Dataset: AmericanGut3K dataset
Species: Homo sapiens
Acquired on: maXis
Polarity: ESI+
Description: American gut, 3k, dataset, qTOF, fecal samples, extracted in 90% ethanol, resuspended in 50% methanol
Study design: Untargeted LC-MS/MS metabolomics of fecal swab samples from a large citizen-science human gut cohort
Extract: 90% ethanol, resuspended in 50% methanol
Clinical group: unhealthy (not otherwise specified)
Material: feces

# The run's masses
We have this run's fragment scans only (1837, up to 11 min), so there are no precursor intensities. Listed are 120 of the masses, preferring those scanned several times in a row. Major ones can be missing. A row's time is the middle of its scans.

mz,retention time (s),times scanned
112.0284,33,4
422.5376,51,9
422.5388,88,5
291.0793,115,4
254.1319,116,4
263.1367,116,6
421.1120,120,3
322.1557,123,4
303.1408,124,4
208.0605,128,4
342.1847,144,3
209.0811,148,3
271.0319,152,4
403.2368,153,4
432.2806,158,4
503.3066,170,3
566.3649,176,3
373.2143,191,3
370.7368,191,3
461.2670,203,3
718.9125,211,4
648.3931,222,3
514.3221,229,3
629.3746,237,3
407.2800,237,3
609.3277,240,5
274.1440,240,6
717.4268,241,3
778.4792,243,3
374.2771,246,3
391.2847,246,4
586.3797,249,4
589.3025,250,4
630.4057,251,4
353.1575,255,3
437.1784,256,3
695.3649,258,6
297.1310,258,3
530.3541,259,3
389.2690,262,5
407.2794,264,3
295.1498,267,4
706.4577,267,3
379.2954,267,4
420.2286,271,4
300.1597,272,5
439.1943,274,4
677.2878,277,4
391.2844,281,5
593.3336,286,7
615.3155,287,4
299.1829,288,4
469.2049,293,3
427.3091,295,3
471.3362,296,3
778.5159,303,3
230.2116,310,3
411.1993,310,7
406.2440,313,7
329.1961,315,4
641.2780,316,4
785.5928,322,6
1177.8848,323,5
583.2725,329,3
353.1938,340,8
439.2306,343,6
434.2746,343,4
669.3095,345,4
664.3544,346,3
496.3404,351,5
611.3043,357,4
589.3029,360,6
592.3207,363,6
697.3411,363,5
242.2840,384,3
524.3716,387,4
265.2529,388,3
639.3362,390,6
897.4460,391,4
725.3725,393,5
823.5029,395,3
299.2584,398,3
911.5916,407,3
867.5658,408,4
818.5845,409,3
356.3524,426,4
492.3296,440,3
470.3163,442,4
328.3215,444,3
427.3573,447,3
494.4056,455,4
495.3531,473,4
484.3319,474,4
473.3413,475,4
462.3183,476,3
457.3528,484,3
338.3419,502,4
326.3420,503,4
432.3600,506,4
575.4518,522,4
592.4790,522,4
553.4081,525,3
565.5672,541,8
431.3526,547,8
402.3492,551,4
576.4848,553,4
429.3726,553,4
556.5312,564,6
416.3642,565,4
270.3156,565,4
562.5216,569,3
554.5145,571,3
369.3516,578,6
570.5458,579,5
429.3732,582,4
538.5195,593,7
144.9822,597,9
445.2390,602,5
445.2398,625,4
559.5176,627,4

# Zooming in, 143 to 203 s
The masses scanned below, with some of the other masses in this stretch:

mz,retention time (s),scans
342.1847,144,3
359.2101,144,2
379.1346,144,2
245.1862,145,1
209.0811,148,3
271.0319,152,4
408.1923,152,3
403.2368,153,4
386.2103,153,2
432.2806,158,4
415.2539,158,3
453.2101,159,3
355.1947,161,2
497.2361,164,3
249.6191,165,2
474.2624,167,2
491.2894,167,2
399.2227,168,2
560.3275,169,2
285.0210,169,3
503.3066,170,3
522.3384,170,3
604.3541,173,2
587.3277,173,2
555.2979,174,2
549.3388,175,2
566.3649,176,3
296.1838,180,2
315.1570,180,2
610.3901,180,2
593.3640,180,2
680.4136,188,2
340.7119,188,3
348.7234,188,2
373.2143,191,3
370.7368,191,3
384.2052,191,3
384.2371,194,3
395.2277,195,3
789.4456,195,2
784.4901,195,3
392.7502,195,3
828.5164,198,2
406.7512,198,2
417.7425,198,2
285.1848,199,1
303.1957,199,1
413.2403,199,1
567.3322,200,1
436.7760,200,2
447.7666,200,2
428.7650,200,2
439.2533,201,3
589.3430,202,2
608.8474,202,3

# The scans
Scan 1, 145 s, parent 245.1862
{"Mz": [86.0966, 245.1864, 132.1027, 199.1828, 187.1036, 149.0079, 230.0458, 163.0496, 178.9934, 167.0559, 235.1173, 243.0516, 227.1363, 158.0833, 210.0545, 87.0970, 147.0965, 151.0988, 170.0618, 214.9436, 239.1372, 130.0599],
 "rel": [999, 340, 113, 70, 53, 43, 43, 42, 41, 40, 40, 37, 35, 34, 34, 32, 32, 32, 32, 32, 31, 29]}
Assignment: Likely formula C12H24N2O3 ([M+H]+, ion C12H25N2O3+). Likely class: Carboxylic acids and derivatives.
Candidates for C12H24N2O3 [M+H]+, with the chance of each: Leucylleucine, CC(C)CC(N)C(=O)NC(CC(C)C)C(=O)O, p=0.26; H-Leu-Ile-OH, CCC(C)C(NC(=O)C(N)CC(C)C)C(=O)O, p=0.08; H-Ile-Leu-OH, CCC(C)C(N)C(=O)NC(CC(C)C)C(=O)O, p=0.04; Isoleucylisoleucine, CCC(C)C(N)C(=O)NC(C(=O)O)C(C)CC, p=0.04; other, p=0.58
Assigned peaks: 86.0966 = C5H12N+; 132.1027 = C6H14NO2+; 245.1864 = precursor

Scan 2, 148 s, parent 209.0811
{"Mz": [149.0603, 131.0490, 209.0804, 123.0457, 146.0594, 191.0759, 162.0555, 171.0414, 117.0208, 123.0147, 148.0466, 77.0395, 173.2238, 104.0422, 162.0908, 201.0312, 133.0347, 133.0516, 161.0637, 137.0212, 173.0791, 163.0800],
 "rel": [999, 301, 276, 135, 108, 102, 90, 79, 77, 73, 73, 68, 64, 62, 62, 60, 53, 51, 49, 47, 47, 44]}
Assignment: Composition C11H13O4+; not identified further.
Assigned peaks: 77.0395 = C6H5+; 131.0490 = C9H7O+ (loss of C2H6O3); 149.0603 = C9H9O2+ (loss of C2H4O2); 209.0804 = precursor

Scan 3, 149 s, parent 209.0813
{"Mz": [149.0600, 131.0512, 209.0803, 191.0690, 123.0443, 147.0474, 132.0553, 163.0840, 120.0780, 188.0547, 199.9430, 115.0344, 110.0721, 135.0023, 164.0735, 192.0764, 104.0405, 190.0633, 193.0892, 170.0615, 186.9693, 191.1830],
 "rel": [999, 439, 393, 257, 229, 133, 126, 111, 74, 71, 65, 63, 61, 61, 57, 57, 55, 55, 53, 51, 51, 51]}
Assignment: Likely formula C11H12O4 ([M+H]+, ion C11H13O4+).
Candidates for C11H12O4 [M+H]+, with the chance of each: Sinapaldehyde, COc1cc(C=CC=O)cc(OC)c1O, p=0.07; methyl 4-(3,4-dihydroxyphenyl)but-3-enoate, COC(=O)CC=Cc1ccc(O)c(O)c1, p=0.05; other, p=0.88
Assigned peaks: 123.0443 = C7H7O2+ (loss of C4H6O2); 149.0600 = C9H9O2+ (loss of C2H4O2); 209.0803 = precursor

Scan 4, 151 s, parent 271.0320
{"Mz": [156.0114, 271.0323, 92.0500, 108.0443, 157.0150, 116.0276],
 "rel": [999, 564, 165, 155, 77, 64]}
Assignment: [M+H]+, C9H10N4O2S2, Cc1nnc(NS(=O)(=O)c2ccc(N)cc2)s1, sulfamethizole [level 2]. Belongs to Benzene and substituted derivatives.
Assigned peaks: 92.0500 = C6H6N+ (piece *c1ccc(N)cc1); 108.0443 = C6H6NO+; 116.0276 = C3H6N3S+; 156.0114 = C6H6NO2S+ (piece *S(=O)(=O)c1ccc(N)cc1); 271.0323 = precursor

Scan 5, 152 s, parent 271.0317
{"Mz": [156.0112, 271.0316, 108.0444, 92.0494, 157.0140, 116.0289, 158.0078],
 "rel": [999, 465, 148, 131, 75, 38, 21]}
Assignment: [M+H]+, C9H10N4O2S2, Cc1nnc(NS(=O)(=O)c2ccc(N)cc2)s1, sulfamethizole [level 2]. (Benzenoids / Benzene and substituted derivatives).
Assigned peaks: 92.0494 = C6H6N+ (piece *c1ccc(N)cc1); 108.0444 = C6H6NO+; 156.0112 = C6H6NO2S+ (piece *S(=O)(=O)c1ccc(N)cc1); 271.0316 = precursor

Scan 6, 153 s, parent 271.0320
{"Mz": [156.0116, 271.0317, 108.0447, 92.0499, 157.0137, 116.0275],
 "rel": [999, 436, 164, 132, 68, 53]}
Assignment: Composition C9H11N4O2S2+; not identified further.
Assigned peaks: 92.0499 = C6H6N+; 108.0447 = C6H6NO+; 116.0275 = C3H6N3S+; 156.0116 = C6H6NO2S+; 271.0317 = precursor

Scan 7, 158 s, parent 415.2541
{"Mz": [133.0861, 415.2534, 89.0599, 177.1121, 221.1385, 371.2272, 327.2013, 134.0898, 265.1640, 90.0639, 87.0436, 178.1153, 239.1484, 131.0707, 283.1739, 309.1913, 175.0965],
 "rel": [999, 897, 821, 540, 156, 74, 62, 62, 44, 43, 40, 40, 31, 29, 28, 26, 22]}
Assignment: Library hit: Nonaethylene glycol; C18H38O10; [M+H]+; OCCOCCOCCOCCOCCOCCOCCOCCOCCO. Regioisomers cannot be ruled out by MS2. Belongs to Organooxygen compounds.
Assigned peaks: 87.0436 = C4H7O2+; 89.0599 = C4H9O2+ (piece *CCOCCO); 131.0707 = C6H11O3+; 175.0965 = C8H15O4+; 177.1121 = C8H17O4+ (piece *CCOCCOCCOCCO); 221.1385 = C10H21O5+ (piece *CCOCCOCCOCCOCCO); 239.1484 = C10H23O6+ (piece *OCCOCCOCCOCCOCCO); 265.1640 = C12H25O6+ (piece *CCOCCOCCOCCOCCOCCO); 309.1913 = C14H29O7+ (piece *CCOCCOCCOCCOCCOCCOCCO); 327.2013 = C14H31O8+ (piece *OCCOCCOCCOCCOCCOCCOCCO); 371.2272 = C16H35O9+ (loss of C2H4O); 415.2534 = precursor

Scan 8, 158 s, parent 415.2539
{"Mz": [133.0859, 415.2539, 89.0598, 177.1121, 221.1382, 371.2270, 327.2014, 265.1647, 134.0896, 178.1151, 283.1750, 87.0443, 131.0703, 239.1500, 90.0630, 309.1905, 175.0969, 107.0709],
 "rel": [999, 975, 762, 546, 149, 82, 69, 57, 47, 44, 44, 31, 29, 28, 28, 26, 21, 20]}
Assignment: Level 2: Nonaethylene glycol | C18H38O10 | [M+H]+ | OCCOCCOCCOCCOCCOCCOCCOCCOCCO.
Assigned peaks: 87.0443 = C4H7O2+; 89.0598 = C4H9O2+ (piece *CCOCCO); 107.0709 = C4H11O3+ (piece *OCCOCCO); 131.0703 = C6H11O3+; 175.0969 = C8H15O4+; 177.1121 = C8H17O4+ (piece *CCOCCOCCOCCO); 221.1382 = C10H21O5+ (piece *CCOCCOCCOCCOCCO); 239.1500 = C10H23O6+ (piece *OCCOCCOCCOCCOCCO); 265.1647 = C12H25O6+ (piece *CCOCCOCCOCCOCCOCCO); 283.1750 = C12H27O7+ (piece *OCCOCCOCCOCCOCCOCCO); 309.1905 = C14H29O7+ (piece *CCOCCOCCOCCOCCOCCOCCO); 327.2014 = C14H31O8+ (piece *OCCOCCOCCOCCOCCOCCOCCO); 371.2270 = C16H35O9+ (loss of C2H4O); 415.2539 = precursor

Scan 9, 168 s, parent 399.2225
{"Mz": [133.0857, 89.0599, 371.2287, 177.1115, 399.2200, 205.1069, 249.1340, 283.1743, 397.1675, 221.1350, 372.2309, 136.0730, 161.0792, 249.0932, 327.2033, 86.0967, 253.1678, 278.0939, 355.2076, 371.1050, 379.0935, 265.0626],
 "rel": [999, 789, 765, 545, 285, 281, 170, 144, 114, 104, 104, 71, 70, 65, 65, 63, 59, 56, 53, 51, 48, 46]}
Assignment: Likely formula C17H34O10 ([M+H]+, ion C17H35O10+).
Candidates for C17H34O10 [M+H]+, with the chance of each: O=COCCOCCOCCOCCOCCOCCOCCOCCO (in silico), p=0.18; O=C(O)CCOCCOCCOCCOCCOCCOCCOCCO, p=0.09; other, p=0.73
Assigned peaks: 89.0599 = C4H9O2+; 177.1115 = C8H17O4+; 205.1069 = C9H17O5+; 249.1340 = C11H21O6+; 283.1743 = C12H27O7+; 371.2287 = C16H35O9+ (loss of CO); 399.2200 = precursor

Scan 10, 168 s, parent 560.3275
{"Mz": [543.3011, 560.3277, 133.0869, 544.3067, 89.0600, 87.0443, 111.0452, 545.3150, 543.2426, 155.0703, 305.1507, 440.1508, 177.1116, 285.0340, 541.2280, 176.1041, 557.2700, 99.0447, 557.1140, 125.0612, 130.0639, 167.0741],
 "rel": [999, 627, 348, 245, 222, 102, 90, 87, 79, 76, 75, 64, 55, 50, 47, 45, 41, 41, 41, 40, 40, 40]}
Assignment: Likely formula C24H46O13 ([M+NH4]+, ion C24H50NO13+).
Candidates for C24H46O13 [M+NH4]+, with the chance of each: OCCOCCOCCOCCOCCOC1COC2C(OCCOCCOCCOCCO)COC12 (in silico), p=0.09; OCCOCCOCCOCCOCCOC=COC=COCCOCCOCCOCCOCCO (in silico), p=0.07; other, p=0.84
Assigned peaks: 87.0443 = C4H7O2+; 89.0600 = C4H9O2+; 99.0447 = C5H7O2+; 155.0703 = C8H11O3+; 177.1116 = C8H17O4+; 543.3011 = C24H47O13+ (loss of NH3); 560.3277 = precursor

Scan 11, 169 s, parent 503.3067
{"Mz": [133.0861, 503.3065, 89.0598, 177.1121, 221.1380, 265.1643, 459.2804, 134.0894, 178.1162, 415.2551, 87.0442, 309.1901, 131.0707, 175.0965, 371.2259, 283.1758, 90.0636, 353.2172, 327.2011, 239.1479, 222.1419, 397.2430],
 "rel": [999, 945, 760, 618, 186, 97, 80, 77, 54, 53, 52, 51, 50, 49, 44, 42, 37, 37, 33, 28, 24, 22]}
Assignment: undecaethylene glycol, C22H46O12, [M+H]+, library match (level 2). SMILES OCCOCCOCCOCCOCCOCCOCCOCCOCCOCCOCCO.
Assigned peaks: 87.0442 = C4H7O2+; 89.0598 = C4H9O2+ (piece *CCOCCO); 131.0707 = C6H11O3+; 175.0965 = C8H15O4+; 177.1121 = C8H17O4+ (piece *CCOCCOCCOCCO); 221.1380 = C10H21O5+ (piece *CCOCCOCCOCCOCCO); 265.1643 = C12H25O6+ (piece *CCOCCOCCOCCOCCOCCO); 283.1758 = C12H27O7+ (piece *OCCOCCOCCOCCOCCOCCO); 327.2011 = C14H31O8+ (piece *OCCOCCOCCOCCOCCOCCOCCO); 459.2804 = C20H43O11+ (loss of C2H4O); 503.3065 = precursor

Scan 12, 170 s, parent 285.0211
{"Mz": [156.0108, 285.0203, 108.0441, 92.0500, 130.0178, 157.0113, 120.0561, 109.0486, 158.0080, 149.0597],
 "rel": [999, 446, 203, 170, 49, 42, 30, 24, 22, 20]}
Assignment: [M+H]+, C10H9ClN4O2S, Nc1ccc(S(=O)(=O)Nc2ccc(Cl)nn2)cc1, Sulfachloropyridazine [level 2] Ambiguous: Sulfaclozine (Nc1ccc(S(=O)(=O)Nc2cncc(Cl)n2)cc1) fits too. Class: Benzenoids / Benzene and substituted derivatives.
Assigned peaks: 92.0500 = C6H6N+; 108.0441 = C6H6NO+; 156.0108 = C6H6NO2S+; 285.0203 = precursor

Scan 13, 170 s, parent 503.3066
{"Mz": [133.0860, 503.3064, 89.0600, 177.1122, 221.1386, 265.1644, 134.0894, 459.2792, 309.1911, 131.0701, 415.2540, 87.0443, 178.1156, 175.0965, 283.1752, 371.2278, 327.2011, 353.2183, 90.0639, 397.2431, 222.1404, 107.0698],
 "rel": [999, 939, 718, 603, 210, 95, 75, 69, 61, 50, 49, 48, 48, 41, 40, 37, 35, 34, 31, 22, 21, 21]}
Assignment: undecaethylene glycol, C22H46O12, [M+H]+, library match (level 2). SMILES OCCOCCOCCOCCOCCOCCOCCOCCOCCOCCOCCO No standard was run, so an isomer is possible. Belongs to Organooxygen compounds.
Assigned peaks: 87.0443 = C4H7O2+; 89.0600 = C4H9O2+ (piece *CCOCCO); 107.0698 = C4H11O3+ (piece *OCCOCCO); 131.0701 = C6H11O3+; 175.0965 = C8H15O4+; 177.1122 = C8H17O4+ (piece *CCOCCOCCOCCO); 221.1386 = C10H21O5+ (piece *CCOCCOCCOCCOCCO); 265.1644 = C12H25O6+ (piece *CCOCCOCCOCCOCCOCCO); 283.1752 = C12H27O7+ (piece *OCCOCCOCCOCCOCCOCCO); 327.2011 = C14H31O8+ (piece *OCCOCCOCCOCCOCCOCCOCCO); 503.3064 = precursor

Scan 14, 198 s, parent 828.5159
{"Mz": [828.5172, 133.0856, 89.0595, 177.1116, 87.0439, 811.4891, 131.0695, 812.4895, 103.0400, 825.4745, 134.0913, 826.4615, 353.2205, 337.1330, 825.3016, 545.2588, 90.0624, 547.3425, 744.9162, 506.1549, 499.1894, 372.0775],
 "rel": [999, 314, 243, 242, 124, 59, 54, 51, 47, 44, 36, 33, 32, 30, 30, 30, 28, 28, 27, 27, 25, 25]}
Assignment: Tentatively OCCOCCOCCOCCOCCOCCOCCOCCOCCOCCOCCOCCOCCOCCOCCOCCOCCOCCO (C36H74O19, [M+NH4]+). Likely class: Organooxygen compounds.
Candidates for C36H74O19 [M+NH4]+, with the chance of each: OCCOCCOCCOCCOCCOCCOCCOCCOCCOCCOCCOCCOCCOCCOCCOCCOCCOCCO, p=0.58; other, p=0.42
Assigned peaks: 87.0439 = C4H7O2+; 89.0595 = C4H9O2+; 103.0400 = C4H7O3+; 131.0695 = C6H11O3+; 177.1116 = C8H17O4+; 353.2205 = C19H31NO5+•; 372.0775 = C11H18NO13+; 811.4891 = C36H75O19+ (loss of NH3); 828.5172 = precursor

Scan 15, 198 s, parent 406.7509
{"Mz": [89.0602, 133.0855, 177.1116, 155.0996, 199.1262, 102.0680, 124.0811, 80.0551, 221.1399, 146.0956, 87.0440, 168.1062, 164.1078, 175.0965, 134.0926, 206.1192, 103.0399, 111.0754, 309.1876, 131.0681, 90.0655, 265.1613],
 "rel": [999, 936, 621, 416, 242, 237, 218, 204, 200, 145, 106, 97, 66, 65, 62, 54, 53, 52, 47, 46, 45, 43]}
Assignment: Low-mass fragments fit 89.0602 C4H9O2+, 87.0440 C4H7O2+. Commonly read as 89.0602 (polyethylene glycol unit), though other structures fit.

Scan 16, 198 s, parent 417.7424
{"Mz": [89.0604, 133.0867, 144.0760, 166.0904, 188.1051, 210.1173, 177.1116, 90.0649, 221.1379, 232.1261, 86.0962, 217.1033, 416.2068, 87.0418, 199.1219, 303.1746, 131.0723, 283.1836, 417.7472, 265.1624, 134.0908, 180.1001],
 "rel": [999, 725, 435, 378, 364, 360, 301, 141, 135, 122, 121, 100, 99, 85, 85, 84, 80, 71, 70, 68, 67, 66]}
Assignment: Low-mass fragments fit 89.0604 C4H9O2+, 86.0962 C5H12N+. Commonly read as 89.0604 (polyethylene glycol unit), though other structures fit.

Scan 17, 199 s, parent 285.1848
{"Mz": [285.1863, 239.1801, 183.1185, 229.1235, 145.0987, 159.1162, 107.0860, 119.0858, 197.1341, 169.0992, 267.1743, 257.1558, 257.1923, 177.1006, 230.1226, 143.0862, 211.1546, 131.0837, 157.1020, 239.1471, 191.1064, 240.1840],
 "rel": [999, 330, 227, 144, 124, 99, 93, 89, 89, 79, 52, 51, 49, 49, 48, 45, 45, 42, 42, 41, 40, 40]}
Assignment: Composition C19H25O2+; not identified further.

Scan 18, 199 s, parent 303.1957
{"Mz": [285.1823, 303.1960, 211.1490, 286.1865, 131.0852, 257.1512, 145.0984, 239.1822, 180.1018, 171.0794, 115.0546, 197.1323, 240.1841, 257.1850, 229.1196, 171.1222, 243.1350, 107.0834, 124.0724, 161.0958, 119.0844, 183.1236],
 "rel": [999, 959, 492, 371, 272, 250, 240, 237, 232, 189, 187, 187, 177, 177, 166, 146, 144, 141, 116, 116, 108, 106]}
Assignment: Composition C19H27O3+; not identified further.

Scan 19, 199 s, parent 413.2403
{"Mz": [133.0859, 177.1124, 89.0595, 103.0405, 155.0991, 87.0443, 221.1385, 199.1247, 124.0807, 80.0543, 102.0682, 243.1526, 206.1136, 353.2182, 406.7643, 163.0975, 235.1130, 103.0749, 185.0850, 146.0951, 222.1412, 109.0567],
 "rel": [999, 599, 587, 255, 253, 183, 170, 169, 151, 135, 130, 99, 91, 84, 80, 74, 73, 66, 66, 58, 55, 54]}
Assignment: Likely magnesium adduct ion: MgC15H39N3O6S+.

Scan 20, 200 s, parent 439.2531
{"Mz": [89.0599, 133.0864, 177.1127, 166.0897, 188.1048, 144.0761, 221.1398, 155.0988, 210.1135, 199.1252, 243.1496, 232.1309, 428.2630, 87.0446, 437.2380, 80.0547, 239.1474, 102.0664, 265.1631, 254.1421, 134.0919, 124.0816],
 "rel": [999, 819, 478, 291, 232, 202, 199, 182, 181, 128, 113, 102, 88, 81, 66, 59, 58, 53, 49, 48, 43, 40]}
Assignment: Tentative composition C20H39O10+. Another ion of the same compound would help confirm this.
Assigned peaks: 87.0446 = C4H7O2+; 89.0599 = C4H9O2+; 177.1127 = C8H17O4+

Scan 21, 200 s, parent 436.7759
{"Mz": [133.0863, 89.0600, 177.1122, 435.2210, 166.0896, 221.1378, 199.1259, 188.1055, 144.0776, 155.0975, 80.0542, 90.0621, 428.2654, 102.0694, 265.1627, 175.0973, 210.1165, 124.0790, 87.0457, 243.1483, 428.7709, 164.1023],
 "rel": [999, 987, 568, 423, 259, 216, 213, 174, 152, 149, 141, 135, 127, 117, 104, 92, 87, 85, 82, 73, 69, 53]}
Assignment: Low-mass fragments fit 89.0600 C4H9O2+. Commonly read as 89.0600 (polyethylene glycol unit), though other structures fit.

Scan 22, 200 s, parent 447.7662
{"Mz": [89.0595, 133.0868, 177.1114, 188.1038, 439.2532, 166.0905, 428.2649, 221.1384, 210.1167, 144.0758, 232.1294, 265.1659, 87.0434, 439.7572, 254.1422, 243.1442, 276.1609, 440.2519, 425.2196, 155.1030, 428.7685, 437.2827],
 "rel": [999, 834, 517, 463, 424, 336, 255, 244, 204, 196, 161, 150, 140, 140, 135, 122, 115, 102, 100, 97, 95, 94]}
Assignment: Low-mass fragments fit 89.0595 C4H9O2+. Commonly read as 89.0595 (polyethylene glycol unit), though other structures fit.

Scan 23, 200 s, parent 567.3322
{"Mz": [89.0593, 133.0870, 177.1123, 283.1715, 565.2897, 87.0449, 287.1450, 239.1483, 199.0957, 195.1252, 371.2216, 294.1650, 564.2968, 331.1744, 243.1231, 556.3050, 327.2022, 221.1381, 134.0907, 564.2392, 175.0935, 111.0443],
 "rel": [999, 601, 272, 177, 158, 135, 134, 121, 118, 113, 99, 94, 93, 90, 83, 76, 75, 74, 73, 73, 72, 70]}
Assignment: Low-mass fragments fit 111.0443 C6H7O2+, 89.0593 C4H9O2+. Commonly read as 89.0593 (polyethylene glycol unit), though other structures fit.

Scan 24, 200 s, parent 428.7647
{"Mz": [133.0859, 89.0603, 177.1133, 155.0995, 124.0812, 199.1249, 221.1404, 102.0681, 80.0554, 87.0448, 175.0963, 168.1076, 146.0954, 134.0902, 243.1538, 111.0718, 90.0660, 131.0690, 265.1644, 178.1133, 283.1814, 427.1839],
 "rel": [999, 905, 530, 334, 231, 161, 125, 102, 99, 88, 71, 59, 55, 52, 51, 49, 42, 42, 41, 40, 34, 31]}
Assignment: Low-mass fragments fit 89.0603 C4H9O2+. Commonly read as 89.0603 (polyethylene glycol unit), though other structures fit.

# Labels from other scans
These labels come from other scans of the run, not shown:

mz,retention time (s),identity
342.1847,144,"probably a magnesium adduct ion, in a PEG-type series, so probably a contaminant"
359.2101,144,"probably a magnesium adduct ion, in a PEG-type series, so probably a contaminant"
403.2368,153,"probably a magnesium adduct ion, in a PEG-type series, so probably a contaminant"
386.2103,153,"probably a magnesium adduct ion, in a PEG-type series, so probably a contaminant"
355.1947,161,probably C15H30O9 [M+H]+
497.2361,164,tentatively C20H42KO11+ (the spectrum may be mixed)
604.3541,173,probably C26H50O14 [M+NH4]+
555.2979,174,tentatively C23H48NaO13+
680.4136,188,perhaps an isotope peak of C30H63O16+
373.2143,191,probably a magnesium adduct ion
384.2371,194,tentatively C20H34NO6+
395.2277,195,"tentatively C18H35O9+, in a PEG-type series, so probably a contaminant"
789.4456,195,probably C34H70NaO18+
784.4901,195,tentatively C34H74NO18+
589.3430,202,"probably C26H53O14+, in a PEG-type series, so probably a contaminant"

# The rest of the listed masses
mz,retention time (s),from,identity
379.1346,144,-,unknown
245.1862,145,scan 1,probably C12H24N2O3 [M+H]+
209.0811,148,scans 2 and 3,probably C11H12O4 [M+H]+
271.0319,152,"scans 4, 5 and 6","putatively sulfamethizole, C9H10N4O2S2 [M+H]+, often an added standard"
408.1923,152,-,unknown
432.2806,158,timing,"probably [M+NH4]+ of the molecule that gives 415.2539 (putatively Nonaethylene glycol), usually a lab contaminant"
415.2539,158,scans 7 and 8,"putatively Nonaethylene glycol, C18H38O10 [M+H]+, usually a lab contaminant"
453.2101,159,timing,"probably [M+K]+ of the molecule that gives 415.2539 (putatively Nonaethylene glycol), usually a lab contaminant"
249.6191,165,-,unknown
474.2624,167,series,"probably an ethoxylated polymer, in a series with steps of C2H4O"
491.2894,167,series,"probably an ethoxylated polymer, in a series with steps of C2H4O"
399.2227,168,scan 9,probably C17H34O10 [M+H]+
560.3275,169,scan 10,probably C24H46O13 [M+NH4]+
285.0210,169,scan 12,"putatively Sulfachloropyridazine or an isomer, C10H9ClN4O2S [M+H]+, often an added standard"
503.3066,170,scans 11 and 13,"putatively undecaethylene glycol, C22H46O12 [M+H]+, usually a lab contaminant"
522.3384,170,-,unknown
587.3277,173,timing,probably [M+H]+ of the molecule that gives 604.3541 (C26H50O14)
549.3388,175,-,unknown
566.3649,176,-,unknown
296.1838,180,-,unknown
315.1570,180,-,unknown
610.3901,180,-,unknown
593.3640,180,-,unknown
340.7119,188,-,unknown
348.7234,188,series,"probably an ethoxylated polymer, in a series with steps of C2H4O"
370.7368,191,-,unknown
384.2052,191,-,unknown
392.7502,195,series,"probably an ethoxylated polymer, in a series with steps of C2H4O"
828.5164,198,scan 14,"tentatively OCCOCCOCCOCCOCCOCCOCCOCCOCCOCCOCCOCCOCCOCCOCCOCCOCCOCCO, C36H74O19 [M+NH4]+, usually a lab contaminant"
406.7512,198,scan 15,unknown
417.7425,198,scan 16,unknown
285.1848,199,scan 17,probably C19H25O2+
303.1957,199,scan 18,probably C19H27O3+
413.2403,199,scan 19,probably a magnesium adduct ion
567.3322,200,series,"probably an ethoxylated polymer, in a series with steps of C2H4O"
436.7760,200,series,"probably an ethoxylated polymer, in a series with steps of C2H4O"
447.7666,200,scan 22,unknown
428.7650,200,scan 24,unknown
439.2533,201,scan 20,"tentatively C20H39O10+, in a PEG-type series, so probably a contaminant"
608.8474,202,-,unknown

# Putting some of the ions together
- At 158 s, 3 masses probably come from one molecule, putatively Nonaethylene glycol (C18H38O10), usually a lab contaminant: 415.2539 [M+H]+, 432.2806 [M+NH4]+ and 453.2101 [M+K]+.
- At 173 s, 2 masses probably come from one molecule, C26H50O14: 604.3541 [M+NH4]+ and 587.3277 [M+H]+.